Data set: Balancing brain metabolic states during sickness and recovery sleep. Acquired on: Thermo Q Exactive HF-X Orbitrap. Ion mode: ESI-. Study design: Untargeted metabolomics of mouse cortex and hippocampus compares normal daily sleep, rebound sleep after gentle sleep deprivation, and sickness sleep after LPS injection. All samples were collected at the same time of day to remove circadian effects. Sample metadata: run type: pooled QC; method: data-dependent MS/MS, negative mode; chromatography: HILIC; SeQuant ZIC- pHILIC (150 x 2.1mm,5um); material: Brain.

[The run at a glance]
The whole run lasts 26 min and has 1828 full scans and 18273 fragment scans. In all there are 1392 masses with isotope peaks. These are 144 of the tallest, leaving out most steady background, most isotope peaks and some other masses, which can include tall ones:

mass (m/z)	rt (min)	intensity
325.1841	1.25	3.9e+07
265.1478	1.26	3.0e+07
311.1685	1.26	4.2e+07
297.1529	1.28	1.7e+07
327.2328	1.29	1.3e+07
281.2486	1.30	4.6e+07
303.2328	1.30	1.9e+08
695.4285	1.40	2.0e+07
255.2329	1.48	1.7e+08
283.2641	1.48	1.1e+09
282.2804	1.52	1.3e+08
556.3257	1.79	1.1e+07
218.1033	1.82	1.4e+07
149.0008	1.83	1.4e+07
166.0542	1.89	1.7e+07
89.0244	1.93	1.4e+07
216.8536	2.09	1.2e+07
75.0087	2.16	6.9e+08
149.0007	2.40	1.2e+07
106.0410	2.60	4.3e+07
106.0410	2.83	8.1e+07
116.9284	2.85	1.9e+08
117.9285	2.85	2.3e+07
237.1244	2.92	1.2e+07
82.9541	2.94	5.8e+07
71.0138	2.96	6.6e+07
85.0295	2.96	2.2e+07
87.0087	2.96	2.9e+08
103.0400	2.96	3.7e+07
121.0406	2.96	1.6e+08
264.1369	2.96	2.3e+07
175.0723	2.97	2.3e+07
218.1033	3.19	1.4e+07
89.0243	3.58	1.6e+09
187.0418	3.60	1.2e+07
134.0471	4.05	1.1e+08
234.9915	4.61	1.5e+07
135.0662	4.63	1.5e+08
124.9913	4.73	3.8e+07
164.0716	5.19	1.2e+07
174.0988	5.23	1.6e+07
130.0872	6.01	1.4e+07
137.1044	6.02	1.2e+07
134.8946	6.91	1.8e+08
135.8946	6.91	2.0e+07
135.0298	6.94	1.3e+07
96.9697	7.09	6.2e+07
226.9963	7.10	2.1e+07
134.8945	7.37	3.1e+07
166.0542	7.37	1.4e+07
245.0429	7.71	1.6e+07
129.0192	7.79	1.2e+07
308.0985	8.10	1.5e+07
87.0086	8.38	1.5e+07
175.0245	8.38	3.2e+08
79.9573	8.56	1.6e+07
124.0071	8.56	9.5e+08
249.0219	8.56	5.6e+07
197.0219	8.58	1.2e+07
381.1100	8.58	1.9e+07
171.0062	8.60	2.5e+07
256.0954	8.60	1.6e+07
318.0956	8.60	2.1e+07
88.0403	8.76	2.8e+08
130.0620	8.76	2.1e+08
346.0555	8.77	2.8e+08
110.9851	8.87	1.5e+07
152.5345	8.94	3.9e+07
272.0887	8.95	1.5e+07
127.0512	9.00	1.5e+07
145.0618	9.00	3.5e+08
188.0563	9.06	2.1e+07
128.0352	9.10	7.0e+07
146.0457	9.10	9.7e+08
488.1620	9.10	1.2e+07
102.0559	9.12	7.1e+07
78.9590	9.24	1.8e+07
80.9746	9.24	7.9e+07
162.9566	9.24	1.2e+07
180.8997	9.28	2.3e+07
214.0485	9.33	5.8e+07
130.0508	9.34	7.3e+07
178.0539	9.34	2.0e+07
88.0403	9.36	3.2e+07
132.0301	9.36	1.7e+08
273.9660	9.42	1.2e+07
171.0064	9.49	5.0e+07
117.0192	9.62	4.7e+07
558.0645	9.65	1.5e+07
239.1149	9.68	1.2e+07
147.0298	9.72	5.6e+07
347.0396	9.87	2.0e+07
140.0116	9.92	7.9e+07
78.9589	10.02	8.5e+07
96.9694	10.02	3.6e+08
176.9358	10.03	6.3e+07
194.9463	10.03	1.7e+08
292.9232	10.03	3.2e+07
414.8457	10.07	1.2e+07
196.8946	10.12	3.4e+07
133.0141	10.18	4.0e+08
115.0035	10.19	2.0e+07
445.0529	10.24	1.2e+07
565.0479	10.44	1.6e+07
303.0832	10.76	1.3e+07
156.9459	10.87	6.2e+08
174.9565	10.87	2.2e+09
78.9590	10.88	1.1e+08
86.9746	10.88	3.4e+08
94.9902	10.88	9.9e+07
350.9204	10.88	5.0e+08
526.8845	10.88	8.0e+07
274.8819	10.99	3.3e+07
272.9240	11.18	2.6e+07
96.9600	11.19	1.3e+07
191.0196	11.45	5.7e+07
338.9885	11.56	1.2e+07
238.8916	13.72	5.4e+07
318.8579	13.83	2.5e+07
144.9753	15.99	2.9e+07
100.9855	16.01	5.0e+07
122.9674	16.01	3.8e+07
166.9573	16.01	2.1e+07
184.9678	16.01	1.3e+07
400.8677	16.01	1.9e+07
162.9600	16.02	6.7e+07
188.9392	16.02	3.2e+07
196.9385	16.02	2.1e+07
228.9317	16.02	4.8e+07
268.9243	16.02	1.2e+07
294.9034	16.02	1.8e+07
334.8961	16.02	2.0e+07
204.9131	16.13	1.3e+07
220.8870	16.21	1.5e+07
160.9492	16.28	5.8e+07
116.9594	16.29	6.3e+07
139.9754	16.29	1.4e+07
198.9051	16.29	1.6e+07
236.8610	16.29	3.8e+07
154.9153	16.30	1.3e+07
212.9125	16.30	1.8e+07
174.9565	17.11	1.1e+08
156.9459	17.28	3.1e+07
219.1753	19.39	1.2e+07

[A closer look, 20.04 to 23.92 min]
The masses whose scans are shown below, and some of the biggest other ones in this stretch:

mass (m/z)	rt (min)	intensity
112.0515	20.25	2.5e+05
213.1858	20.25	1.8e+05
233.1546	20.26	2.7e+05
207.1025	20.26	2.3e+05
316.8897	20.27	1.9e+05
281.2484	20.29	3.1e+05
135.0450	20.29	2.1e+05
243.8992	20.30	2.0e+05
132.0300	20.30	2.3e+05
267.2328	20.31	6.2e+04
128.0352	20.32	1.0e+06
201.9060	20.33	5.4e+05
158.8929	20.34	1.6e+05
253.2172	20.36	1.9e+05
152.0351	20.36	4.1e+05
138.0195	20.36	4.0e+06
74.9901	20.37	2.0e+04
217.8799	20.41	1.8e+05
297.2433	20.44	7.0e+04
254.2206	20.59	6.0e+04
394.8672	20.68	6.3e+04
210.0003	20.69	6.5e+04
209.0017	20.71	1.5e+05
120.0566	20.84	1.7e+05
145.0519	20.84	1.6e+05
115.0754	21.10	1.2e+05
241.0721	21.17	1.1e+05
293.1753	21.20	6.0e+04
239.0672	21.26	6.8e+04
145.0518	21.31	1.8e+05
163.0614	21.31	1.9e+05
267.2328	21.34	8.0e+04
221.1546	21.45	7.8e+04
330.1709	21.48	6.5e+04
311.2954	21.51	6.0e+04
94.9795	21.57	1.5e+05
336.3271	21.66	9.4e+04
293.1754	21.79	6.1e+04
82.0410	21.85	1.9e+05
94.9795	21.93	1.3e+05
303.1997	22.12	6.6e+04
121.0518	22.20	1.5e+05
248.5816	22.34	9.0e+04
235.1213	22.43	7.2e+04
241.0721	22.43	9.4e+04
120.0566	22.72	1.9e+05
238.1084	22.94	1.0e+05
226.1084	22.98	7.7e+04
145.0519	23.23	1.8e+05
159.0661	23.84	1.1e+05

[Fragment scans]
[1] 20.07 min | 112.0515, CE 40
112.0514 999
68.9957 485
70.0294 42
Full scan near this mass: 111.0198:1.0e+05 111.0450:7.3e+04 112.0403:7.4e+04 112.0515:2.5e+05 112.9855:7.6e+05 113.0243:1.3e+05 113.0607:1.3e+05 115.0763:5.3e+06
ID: Composition C4H6N3O-; not identified further. This scan alone may not settle the call.

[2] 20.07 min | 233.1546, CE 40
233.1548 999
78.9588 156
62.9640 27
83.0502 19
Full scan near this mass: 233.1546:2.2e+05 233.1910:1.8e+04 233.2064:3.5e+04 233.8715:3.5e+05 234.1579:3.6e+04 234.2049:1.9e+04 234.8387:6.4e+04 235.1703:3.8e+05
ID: Best ion formula, uncertain: C15H21O2-. This scan alone may not settle the call.

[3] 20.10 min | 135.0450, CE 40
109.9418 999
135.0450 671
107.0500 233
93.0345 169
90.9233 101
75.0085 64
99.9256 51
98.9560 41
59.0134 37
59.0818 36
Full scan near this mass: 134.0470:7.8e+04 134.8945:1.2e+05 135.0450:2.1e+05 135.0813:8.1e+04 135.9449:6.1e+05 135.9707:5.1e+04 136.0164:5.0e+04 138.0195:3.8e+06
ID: C8H7O2-; most likely C8H8O2 as [M-H]-. No structure assigned. The spectrum may be mixed.

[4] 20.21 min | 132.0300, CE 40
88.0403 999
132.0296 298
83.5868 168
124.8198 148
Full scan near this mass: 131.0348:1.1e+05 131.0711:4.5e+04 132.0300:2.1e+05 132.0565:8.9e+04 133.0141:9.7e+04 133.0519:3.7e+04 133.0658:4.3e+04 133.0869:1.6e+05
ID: Composition C4H6NO4-; not identified further. This scan alone may not settle the call. Estimated probability 0.98.
Peak formulas, by exact mass: 132.0296 C4H6NO4- (precursor) | 88.0403 C3H6NO2- (CO2 lost)

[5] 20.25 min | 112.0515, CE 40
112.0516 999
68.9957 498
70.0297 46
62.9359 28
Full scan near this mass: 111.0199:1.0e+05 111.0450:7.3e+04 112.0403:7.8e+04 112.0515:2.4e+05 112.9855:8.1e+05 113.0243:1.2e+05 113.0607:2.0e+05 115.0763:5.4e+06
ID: C4H6N3O-; most likely C4H7N3O as [M-H]-. No structure assigned.

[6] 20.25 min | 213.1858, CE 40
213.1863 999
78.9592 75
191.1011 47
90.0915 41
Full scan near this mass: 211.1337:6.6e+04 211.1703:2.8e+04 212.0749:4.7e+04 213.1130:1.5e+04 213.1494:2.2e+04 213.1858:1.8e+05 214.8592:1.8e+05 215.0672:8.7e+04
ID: Composition C13H25O2-; not identified further.

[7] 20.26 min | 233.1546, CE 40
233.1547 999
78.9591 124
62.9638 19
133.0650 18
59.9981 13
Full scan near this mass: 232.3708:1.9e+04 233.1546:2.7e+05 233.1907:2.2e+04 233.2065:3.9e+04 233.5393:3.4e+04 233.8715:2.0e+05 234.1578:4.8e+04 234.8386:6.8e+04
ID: Best ion formula, uncertain: C15H21O2-.

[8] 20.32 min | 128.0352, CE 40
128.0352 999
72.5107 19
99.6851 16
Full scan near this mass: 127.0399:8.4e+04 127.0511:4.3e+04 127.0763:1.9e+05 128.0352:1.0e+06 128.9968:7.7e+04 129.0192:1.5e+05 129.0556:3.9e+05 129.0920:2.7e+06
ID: Composition C5H6NO3-; not identified further. This scan alone may not settle the call.

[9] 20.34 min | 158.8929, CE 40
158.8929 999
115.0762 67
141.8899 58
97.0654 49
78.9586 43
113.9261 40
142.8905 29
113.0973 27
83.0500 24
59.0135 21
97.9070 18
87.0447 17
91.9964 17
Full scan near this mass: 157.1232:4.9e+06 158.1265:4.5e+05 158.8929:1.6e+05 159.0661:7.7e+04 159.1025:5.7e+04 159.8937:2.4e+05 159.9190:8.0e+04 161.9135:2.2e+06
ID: Unknown. The spectrum may be mixed.

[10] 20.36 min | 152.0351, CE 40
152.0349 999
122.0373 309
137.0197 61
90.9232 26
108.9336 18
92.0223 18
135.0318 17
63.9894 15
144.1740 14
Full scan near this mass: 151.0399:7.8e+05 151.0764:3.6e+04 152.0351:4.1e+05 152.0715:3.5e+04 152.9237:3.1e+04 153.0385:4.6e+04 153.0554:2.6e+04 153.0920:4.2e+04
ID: C7H6NO3-; most likely C7H7NO3 as [M-H]-. No structure assigned.

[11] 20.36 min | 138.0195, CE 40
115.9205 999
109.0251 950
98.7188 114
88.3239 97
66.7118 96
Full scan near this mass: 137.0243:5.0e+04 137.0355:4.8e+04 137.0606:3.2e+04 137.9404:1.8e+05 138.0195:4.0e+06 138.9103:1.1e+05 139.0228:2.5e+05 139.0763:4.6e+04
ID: C6H4NO3-; most likely C6H5NO3 as [M-H]-. No structure assigned. Some main peaks are unassigned, so the spectrum may be mixed.

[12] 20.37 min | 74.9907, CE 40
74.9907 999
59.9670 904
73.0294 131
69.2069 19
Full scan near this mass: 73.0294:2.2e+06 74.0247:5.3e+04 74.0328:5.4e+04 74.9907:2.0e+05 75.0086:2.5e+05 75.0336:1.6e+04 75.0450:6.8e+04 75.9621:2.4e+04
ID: C2H3OS-; most likely C2H4OS as [M-H]-. No structure assigned. Estimated probability 0.88. The spectrum may be mixed.
Candidates for C2H4OS [M-H]-, with the chance of each: Thioacetic acid, CC(=O)S, p=0.55 | not listed, p=0.45

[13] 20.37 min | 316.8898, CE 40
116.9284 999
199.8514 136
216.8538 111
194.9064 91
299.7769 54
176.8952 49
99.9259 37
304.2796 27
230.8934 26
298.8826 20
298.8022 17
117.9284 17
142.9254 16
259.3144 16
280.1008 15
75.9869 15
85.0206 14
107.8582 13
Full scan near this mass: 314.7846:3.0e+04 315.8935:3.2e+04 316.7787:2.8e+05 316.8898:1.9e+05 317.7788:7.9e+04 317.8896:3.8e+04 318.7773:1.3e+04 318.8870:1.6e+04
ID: Likely inorganic or metal-containing ion. Estimated probability 0.80. The spectrum may be mixed.

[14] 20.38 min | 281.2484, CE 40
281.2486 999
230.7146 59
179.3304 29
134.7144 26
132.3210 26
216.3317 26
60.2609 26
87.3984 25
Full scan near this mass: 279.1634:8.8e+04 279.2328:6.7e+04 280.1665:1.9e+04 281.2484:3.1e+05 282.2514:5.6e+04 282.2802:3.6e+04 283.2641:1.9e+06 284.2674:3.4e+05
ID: Best ion formula, uncertain: C18H33O2-. This scan alone may not settle the call.

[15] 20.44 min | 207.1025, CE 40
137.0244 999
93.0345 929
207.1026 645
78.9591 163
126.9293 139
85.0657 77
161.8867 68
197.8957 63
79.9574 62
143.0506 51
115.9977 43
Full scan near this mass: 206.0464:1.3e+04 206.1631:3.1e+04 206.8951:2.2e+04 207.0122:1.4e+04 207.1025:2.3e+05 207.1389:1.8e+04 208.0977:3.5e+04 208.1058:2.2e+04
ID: C12H15O3-; most likely C12H16O3 as [M-H]-. No structure assigned. Estimated probability 0.99. Class: Benzene and substituted derivatives.
Candidates for C12H16O3 [M-H]-, with the chance of each: Isoamyl salicylate, CC(C)CCOC(=O)c1ccccc1O, p=0.35 | Amyl salicylate, CCCCCOC(=O)c1ccccc1O, p=0.21 | 2-methylbutyl 2-hydroxybenzoate, CCC(C)COC(=O)c1ccccc1O, p=0.04 | not listed, p=0.40
Peak formulas, by exact mass: 207.1026 C12H15O3- (precursor) | 143.0506 C10H7O- | 137.0244 C7H5O3- (C5H10 lost) | 93.0345 C6H5O- | 85.0657 C5H9O-

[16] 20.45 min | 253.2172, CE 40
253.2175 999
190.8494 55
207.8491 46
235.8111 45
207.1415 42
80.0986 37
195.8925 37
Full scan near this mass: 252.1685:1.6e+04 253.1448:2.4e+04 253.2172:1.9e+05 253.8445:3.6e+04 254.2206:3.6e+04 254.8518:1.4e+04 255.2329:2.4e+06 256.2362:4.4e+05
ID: C16H29O2-; most likely C16H30O2 as [M-H]-. No structure assigned.

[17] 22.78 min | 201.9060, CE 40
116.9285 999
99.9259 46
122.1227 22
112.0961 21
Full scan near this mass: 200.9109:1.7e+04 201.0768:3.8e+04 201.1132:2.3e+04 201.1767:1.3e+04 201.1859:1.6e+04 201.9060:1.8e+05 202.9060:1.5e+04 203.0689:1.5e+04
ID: Likely inorganic or metal-containing ion. Estimated probability 0.65.

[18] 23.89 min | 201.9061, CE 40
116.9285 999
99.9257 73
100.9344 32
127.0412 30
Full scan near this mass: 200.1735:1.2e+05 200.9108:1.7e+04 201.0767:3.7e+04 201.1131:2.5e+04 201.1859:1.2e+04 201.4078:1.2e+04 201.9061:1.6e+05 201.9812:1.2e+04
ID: Likely inorganic or metal-containing ion. Estimated probability 0.65.

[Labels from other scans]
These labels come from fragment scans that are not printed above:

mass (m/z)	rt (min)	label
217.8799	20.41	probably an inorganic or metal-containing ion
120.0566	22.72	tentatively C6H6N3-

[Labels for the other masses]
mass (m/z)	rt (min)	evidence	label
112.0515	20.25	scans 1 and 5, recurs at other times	probably C4H7N3O [M-H]- (perhaps background, or a peak's tail)
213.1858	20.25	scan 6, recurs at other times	probably C13H25O2- (perhaps background, or a peak's tail)
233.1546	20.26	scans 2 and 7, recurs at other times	tentatively C15H21O2- (perhaps background, or a peak's tail)
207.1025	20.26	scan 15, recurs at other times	probably C12H16O3 [M-H]- (perhaps background, or a peak's tail)
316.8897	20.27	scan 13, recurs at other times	probably an inorganic or metal-containing ion (perhaps background, or a peak's tail)
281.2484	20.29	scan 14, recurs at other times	tentatively C18H33O2- (perhaps background, or a peak's tail)
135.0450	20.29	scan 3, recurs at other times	probably C8H8O2 [M-H]- (the spectrum may be mixed) (perhaps background, or a peak's tail)
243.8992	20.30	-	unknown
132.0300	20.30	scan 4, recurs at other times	probably C4H6NO4- (perhaps background, or a peak's tail)
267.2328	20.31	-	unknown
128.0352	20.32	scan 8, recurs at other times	probably C5H6NO3- (perhaps background, or a peak's tail)
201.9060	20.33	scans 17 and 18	probably an inorganic or metal-containing ion
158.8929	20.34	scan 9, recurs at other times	unknown (perhaps background, or a peak's tail)
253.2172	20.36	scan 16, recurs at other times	probably C16H30O2 [M-H]- (perhaps background, or a peak's tail)
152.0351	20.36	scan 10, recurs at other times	probably C7H7NO3 [M-H]- (perhaps background, or a peak's tail)
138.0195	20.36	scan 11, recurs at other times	probably C6H5NO3 [M-H]- (the spectrum may be mixed) (perhaps background, or a peak's tail)
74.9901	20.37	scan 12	probably C2H4OS [M-H]- (the spectrum may be mixed)
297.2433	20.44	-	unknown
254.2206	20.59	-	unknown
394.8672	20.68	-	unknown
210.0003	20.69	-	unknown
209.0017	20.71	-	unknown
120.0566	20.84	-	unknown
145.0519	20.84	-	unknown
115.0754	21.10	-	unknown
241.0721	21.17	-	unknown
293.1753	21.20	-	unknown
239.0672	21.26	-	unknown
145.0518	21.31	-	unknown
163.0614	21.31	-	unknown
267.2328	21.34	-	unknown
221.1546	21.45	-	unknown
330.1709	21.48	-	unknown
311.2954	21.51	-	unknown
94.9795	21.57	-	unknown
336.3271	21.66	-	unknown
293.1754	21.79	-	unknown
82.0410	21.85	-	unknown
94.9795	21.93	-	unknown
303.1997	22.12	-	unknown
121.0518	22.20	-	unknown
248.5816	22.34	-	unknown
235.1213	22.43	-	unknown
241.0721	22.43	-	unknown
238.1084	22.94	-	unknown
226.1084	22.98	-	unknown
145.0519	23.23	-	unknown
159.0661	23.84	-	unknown